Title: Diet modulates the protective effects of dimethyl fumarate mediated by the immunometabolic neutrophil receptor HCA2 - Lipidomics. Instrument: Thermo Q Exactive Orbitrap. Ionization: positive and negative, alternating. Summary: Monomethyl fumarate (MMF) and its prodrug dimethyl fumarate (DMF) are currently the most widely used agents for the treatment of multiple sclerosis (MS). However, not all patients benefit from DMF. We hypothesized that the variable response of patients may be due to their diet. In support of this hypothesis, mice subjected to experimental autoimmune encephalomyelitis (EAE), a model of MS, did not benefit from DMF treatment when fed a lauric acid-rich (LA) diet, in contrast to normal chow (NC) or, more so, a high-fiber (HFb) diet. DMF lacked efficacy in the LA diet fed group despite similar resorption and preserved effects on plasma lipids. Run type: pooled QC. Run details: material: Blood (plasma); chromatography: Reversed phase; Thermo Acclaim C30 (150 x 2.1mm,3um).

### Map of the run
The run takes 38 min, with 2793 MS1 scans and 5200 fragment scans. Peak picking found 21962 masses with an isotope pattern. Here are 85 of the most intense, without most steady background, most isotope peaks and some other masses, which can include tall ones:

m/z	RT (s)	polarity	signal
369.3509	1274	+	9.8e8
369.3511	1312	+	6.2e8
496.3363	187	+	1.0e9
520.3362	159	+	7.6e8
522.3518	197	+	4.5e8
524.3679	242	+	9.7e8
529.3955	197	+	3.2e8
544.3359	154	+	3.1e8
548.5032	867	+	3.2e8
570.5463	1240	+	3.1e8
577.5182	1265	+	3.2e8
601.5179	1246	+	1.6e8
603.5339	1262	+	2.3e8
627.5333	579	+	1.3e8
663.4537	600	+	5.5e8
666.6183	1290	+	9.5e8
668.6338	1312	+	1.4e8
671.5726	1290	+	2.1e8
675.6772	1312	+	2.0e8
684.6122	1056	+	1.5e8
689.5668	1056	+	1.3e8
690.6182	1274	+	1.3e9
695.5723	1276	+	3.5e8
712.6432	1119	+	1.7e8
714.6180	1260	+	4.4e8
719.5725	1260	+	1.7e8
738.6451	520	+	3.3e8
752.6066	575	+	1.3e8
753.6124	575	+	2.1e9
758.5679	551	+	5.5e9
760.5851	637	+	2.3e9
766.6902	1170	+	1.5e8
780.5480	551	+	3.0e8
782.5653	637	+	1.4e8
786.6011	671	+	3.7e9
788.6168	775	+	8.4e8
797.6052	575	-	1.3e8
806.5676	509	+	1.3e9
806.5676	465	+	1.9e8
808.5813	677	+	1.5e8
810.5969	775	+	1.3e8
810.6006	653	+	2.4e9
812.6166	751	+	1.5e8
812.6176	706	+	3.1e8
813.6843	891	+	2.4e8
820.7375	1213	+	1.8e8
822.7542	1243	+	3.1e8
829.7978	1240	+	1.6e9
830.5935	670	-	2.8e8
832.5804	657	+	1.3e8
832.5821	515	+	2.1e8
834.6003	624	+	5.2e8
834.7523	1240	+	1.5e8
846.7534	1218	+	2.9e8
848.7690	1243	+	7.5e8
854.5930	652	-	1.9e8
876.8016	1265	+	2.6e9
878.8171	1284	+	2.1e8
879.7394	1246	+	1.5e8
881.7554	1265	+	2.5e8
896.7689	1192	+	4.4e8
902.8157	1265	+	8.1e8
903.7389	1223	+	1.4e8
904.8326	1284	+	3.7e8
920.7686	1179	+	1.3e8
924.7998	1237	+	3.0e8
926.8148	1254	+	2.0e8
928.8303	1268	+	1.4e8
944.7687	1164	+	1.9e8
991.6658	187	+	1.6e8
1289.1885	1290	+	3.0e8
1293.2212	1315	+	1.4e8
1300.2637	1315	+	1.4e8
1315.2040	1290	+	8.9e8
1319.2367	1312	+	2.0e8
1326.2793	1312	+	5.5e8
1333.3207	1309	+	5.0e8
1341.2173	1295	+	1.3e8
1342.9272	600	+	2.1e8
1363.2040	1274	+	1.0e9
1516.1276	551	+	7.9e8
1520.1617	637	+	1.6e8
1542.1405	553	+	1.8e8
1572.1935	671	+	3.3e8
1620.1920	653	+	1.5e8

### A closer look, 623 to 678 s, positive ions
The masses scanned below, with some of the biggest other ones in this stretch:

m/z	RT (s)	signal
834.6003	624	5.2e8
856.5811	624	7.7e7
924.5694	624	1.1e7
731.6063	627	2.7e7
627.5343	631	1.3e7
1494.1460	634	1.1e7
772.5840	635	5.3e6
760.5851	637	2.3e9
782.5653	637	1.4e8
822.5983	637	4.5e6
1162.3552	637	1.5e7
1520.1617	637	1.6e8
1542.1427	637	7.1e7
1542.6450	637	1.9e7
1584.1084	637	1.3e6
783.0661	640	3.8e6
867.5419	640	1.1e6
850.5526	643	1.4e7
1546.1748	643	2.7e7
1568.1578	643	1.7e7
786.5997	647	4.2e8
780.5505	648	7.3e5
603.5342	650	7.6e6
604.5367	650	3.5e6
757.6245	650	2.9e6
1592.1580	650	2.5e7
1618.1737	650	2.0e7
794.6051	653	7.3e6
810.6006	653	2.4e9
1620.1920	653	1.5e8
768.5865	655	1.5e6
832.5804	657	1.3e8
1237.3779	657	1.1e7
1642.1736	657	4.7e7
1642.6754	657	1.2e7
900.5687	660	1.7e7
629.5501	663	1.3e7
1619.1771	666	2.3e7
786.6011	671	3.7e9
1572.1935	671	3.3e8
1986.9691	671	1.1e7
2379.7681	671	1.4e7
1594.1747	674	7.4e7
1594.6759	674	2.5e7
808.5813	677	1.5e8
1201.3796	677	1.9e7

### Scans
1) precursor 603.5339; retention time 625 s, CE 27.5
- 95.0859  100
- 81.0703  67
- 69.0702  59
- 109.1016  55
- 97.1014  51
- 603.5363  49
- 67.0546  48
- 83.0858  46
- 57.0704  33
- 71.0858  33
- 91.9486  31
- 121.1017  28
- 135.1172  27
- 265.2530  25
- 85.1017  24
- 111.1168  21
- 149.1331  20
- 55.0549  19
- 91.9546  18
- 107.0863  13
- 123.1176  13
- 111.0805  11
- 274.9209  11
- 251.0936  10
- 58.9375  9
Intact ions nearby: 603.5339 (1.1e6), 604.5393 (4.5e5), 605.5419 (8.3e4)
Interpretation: C39H71O4+; most likely C39H72O5 as [M+H-H2O]+. No structure assigned. Confidence 0.93.
Annotated peaks:
  55.0549 C4H7+
  57.0704 C4H9+
  67.0546 C5H7+
  69.0702 C5H9+
  71.0858 C5H11+
  81.0703 C6H9+
  83.0858 C6H11+
  85.1017 C6H13+
  95.0859 C7H11+
  97.1014 C7H13+
  107.0863 C8H11+
  109.1016 C8H13+
  111.0805 C7H11O+
  111.1168 C8H15+
  121.1017 C9H13+
  123.1176 C9H15+
  135.1172 C10H15+
  149.1331 C11H17+
  265.2530 C18H33O+
  603.5363 precursor

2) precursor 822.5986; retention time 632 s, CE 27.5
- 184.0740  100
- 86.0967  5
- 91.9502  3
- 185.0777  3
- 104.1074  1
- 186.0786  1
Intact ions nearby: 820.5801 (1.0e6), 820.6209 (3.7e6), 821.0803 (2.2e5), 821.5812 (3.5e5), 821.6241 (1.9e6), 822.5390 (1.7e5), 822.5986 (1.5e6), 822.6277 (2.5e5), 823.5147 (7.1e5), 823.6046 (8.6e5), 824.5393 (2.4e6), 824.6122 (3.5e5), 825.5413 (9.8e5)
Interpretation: Ion formula C47H85NO8P+; adduct and structure open. Confidence 0.99.
Annotated peaks:
  86.0967 C5H12N+
  184.0740 C5H15NO4P+

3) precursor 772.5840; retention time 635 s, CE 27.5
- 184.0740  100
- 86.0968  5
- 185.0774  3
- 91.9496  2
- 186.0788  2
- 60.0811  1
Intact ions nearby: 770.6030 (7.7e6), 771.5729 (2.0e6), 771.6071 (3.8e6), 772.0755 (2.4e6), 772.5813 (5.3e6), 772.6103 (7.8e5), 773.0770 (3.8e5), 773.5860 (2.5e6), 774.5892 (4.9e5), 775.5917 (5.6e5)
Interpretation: Ion formula C43H83NO8P+; adduct and structure open. Confidence 1.00.
Annotated peaks:
  86.0968 C5H12N+
  184.0740 C5H15NO4P+

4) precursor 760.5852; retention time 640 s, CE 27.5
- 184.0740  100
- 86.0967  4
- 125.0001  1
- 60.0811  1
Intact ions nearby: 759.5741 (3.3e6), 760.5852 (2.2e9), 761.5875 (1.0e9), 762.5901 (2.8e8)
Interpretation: C42H83NO8P+; most likely C42H82NO8P as [M+H]+. No structure assigned. Confidence 0.94.
Annotated peaks:
  184.0740 C5H15NO4P+

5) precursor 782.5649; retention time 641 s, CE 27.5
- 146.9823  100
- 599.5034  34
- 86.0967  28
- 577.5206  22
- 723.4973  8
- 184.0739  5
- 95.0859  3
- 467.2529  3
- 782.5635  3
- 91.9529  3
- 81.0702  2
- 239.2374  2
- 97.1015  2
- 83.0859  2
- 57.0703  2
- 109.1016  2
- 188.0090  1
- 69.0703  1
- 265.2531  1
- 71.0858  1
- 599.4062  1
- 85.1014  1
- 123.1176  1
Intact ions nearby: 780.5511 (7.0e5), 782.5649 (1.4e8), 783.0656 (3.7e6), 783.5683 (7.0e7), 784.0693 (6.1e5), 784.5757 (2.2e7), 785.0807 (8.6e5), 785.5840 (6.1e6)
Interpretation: Elutes with scan 4, and together they fit one molecule, C42H82NO8P, as [M+H]+ there and [M+Na]+ here. The ion is then C42H82NNaO8P+.
Annotated peaks:
  86.0967 C5H12N+
  146.9823 C2H5NaO4P+
  723.4973 C39H73NaO8P+
  782.5635 precursor

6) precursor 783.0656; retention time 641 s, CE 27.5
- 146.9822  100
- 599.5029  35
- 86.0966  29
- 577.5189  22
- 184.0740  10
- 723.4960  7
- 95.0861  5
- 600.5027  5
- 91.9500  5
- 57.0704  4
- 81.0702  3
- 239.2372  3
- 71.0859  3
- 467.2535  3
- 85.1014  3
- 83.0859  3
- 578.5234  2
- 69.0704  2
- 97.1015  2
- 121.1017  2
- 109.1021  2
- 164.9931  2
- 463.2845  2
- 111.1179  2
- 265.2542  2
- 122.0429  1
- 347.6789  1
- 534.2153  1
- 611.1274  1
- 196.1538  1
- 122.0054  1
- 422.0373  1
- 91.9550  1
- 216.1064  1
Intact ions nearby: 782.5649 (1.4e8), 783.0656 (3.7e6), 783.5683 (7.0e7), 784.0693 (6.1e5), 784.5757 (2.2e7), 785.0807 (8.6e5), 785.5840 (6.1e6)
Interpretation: No formula scored well. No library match.

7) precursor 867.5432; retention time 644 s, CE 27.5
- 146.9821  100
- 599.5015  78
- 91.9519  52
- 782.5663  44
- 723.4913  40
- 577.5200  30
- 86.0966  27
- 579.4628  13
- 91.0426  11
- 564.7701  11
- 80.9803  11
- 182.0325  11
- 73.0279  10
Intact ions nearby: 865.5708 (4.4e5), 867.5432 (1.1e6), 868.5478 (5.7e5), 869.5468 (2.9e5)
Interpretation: No formula scored well. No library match.

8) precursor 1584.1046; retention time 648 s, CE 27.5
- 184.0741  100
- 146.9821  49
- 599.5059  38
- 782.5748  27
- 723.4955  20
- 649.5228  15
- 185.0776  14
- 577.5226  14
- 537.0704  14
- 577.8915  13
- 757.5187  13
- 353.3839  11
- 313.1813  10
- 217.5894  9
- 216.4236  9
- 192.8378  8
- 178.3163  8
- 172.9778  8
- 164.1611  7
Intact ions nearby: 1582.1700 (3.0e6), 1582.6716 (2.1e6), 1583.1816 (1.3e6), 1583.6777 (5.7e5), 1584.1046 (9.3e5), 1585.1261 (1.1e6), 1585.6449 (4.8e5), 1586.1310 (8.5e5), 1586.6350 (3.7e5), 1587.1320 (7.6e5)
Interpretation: Ion formula C90H157N2O16P2+; adduct and structure open. This ion alone may not settle the call. Some main peaks are unassigned, so the spectrum may be mixed.

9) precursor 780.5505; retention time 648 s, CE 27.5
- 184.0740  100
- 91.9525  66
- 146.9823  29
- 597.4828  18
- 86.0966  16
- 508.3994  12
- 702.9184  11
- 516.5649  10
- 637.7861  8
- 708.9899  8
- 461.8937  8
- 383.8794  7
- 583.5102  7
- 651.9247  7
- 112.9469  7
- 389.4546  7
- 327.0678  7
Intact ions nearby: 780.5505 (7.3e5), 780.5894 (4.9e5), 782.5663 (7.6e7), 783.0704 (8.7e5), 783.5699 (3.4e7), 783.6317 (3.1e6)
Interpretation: C44H79NO8P+; most likely C44H78NO8P as [M+H]+. No structure assigned. Confidence 1.00. Class: Glycerophospholipids.
Annotated peaks:
  86.0966 C5H12N+
  184.0740 C5H15NO4P+
  508.3994 C30H54NO5+
  583.5102 C39H67O3+

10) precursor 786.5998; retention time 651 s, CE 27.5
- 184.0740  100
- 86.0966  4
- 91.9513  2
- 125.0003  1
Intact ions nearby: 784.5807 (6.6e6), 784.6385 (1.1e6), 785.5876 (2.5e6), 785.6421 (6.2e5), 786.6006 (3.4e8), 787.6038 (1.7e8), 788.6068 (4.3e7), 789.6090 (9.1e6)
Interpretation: Ion formula C44H85NO8P+; adduct and structure open. Confidence 1.00.
Annotated peaks:
  184.0740 C5H15NO4P+

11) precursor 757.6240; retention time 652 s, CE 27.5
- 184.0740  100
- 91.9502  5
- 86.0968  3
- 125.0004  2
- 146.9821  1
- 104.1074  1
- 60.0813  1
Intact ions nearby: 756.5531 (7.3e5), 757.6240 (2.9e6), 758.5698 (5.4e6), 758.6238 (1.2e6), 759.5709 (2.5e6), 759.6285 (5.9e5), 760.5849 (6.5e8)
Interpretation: [M+H]+ of SM 38:2;O2, C43H85N2O6P (rule-based lipid annotation).
Annotated peaks:
  184.0740 C5H15NO4P+

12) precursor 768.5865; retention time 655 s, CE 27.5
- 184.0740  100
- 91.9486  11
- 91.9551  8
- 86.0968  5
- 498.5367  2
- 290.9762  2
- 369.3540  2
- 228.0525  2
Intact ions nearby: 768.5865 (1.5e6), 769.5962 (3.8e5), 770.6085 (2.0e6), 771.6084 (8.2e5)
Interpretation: ether phosphatidylcholine; PC O-36:4; C44H82NO7P; [M+H]+. Only the total of carbons and double bonds is known.
Annotated peaks:
  86.0968 C5H12N+
  184.0740 C5H15NO4P+

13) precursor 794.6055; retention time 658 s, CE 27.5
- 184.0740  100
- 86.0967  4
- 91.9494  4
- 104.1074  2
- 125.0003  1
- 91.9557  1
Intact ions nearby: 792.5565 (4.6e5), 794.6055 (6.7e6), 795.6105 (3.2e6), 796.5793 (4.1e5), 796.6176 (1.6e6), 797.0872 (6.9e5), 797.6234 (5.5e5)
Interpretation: [M+H]+ of PC O-38:5, C46H84NO7P (rule-based lipid annotation).
Annotated peaks:
  86.0967 C5H12N+
  184.0740 C5H15NO4P+

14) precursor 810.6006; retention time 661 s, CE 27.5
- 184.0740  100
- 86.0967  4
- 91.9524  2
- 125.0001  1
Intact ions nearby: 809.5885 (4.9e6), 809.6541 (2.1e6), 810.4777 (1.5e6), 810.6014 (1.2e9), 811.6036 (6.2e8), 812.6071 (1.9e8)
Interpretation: C46H85NO8P+; most likely C46H84NO8P as [M+H]+. No structure assigned. Confidence 0.99.
Annotated peaks:
  184.0740 C5H15NO4P+

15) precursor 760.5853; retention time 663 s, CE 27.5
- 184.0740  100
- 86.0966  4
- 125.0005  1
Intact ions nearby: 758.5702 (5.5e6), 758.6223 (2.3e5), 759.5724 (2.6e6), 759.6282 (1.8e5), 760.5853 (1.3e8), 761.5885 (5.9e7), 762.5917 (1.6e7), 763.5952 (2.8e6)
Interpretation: C42H83NO8P+; most likely C42H82NO8P as [M+H]+. No structure assigned. Confidence 0.94.
Annotated peaks:
  184.0740 C5H15NO4P+

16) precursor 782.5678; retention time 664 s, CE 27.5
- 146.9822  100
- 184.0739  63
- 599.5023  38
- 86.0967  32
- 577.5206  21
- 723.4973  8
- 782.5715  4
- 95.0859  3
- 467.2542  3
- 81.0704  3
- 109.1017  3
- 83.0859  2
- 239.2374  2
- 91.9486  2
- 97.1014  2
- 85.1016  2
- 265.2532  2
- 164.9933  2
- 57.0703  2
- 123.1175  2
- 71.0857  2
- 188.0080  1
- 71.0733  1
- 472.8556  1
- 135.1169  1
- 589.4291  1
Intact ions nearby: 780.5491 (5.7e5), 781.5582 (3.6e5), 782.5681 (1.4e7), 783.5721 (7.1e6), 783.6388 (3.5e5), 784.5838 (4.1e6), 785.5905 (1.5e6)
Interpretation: This mass peaks at the same time as that of scan 4, and the two masses fit one molecule, C42H82NO8P, as [M+H]+ there and [M+Na]+ here. [M+Na]+ of PC 34:1, C42H82NO8P. Confidence 0.92.
Annotated peaks:
  86.0967 C5H12N+
  146.9822 C2H5NaO4P+
  723.4973 C39H73NaO8P+
  782.5715 precursor

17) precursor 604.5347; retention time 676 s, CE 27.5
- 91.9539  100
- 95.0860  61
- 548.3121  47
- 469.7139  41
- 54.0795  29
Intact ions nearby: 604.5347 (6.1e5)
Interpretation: Tentative composition C39H71O4+. What was isolated is the M+1 isotope of that ion.

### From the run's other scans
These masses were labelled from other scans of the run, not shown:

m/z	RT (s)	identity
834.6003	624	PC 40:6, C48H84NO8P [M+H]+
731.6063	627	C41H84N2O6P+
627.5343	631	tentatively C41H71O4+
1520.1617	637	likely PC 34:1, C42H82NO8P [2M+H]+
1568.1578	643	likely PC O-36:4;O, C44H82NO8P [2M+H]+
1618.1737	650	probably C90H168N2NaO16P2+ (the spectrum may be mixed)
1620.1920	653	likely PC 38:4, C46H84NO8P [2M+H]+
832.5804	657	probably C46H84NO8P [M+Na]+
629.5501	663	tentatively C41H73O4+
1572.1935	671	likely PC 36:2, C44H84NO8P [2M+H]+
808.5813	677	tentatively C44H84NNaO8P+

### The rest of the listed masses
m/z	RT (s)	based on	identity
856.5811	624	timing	probably [M+Na]+ of the molecule that gives 834.6003 (PC 40:6)
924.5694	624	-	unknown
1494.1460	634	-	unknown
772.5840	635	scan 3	C43H83NO8P+
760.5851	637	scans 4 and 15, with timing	probably [M+H]+ of the molecule that gives 782.5653 (PC 34:1)
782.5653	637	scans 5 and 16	PC 34:1, C42H82NO8P [M+Na]+
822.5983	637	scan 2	C47H85NO8P+
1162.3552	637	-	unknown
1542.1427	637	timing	probably [2M+Na]+ of the molecule that gives 782.5653 (PC 34:1)
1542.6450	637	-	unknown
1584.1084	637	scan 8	probably C90H157N2O16P2+ (the spectrum may be mixed)
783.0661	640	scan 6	unknown
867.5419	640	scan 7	unknown
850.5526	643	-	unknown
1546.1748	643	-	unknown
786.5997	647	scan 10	C44H85NO8P+
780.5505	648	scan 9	probably C44H78NO8P [M+H]+
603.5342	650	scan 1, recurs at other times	probably C39H72O5 [M+H-H2O]+ (perhaps background, or a peak's tail)
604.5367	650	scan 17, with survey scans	probably an isotope peak of 603.5342
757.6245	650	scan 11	SM 38:2;O2, C43H85N2O6P [M+H]+
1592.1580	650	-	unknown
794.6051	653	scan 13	PC O-38:5, C46H84NO7P [M+H]+
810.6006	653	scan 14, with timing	probably [M+H]+ of the molecule that gives 1620.1920 (likely PC 38:4)
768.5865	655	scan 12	PC O-36:4, C44H82NO7P [M+H]+
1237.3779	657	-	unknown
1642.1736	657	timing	probably [2M+Na]+ of the molecule that gives 1620.1920 (likely PC 38:4)
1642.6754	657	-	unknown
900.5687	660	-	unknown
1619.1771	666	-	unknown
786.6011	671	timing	probably [M+H]+ of the molecule that gives 1572.1935 (likely PC 36:2)
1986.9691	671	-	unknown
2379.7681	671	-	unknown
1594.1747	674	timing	probably [2M+Na]+ of the molecule that gives 1572.1935 (likely PC 36:2)
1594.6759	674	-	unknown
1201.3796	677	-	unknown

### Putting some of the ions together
- At 624 s, 2 masses probably come from one molecule, PC 40:6 (C48H84NO8P): 834.6003 [M+H]+ and 856.5811 [M+Na]+.
- At 637 s, 3 masses probably come from one molecule, PC 34:1 (C42H82NO8P): 782.5653 [M+Na]+, 760.5851 [M+H]+ and 1542.1427 [2M+Na]+.
- At 653 s, 3 masses probably come from one molecule, likely PC 38:4 (C46H84NO8P): 1620.1920 [2M+H]+, 810.6006 [M+H]+ and 1642.1736 [2M+Na]+.
- At 671 s, 3 masses probably come from one molecule, likely PC 36:2 (C44H84NO8P): 1572.1935 [2M+H]+, 786.6011 [M+H]+ and 1594.1747 [2M+Na]+.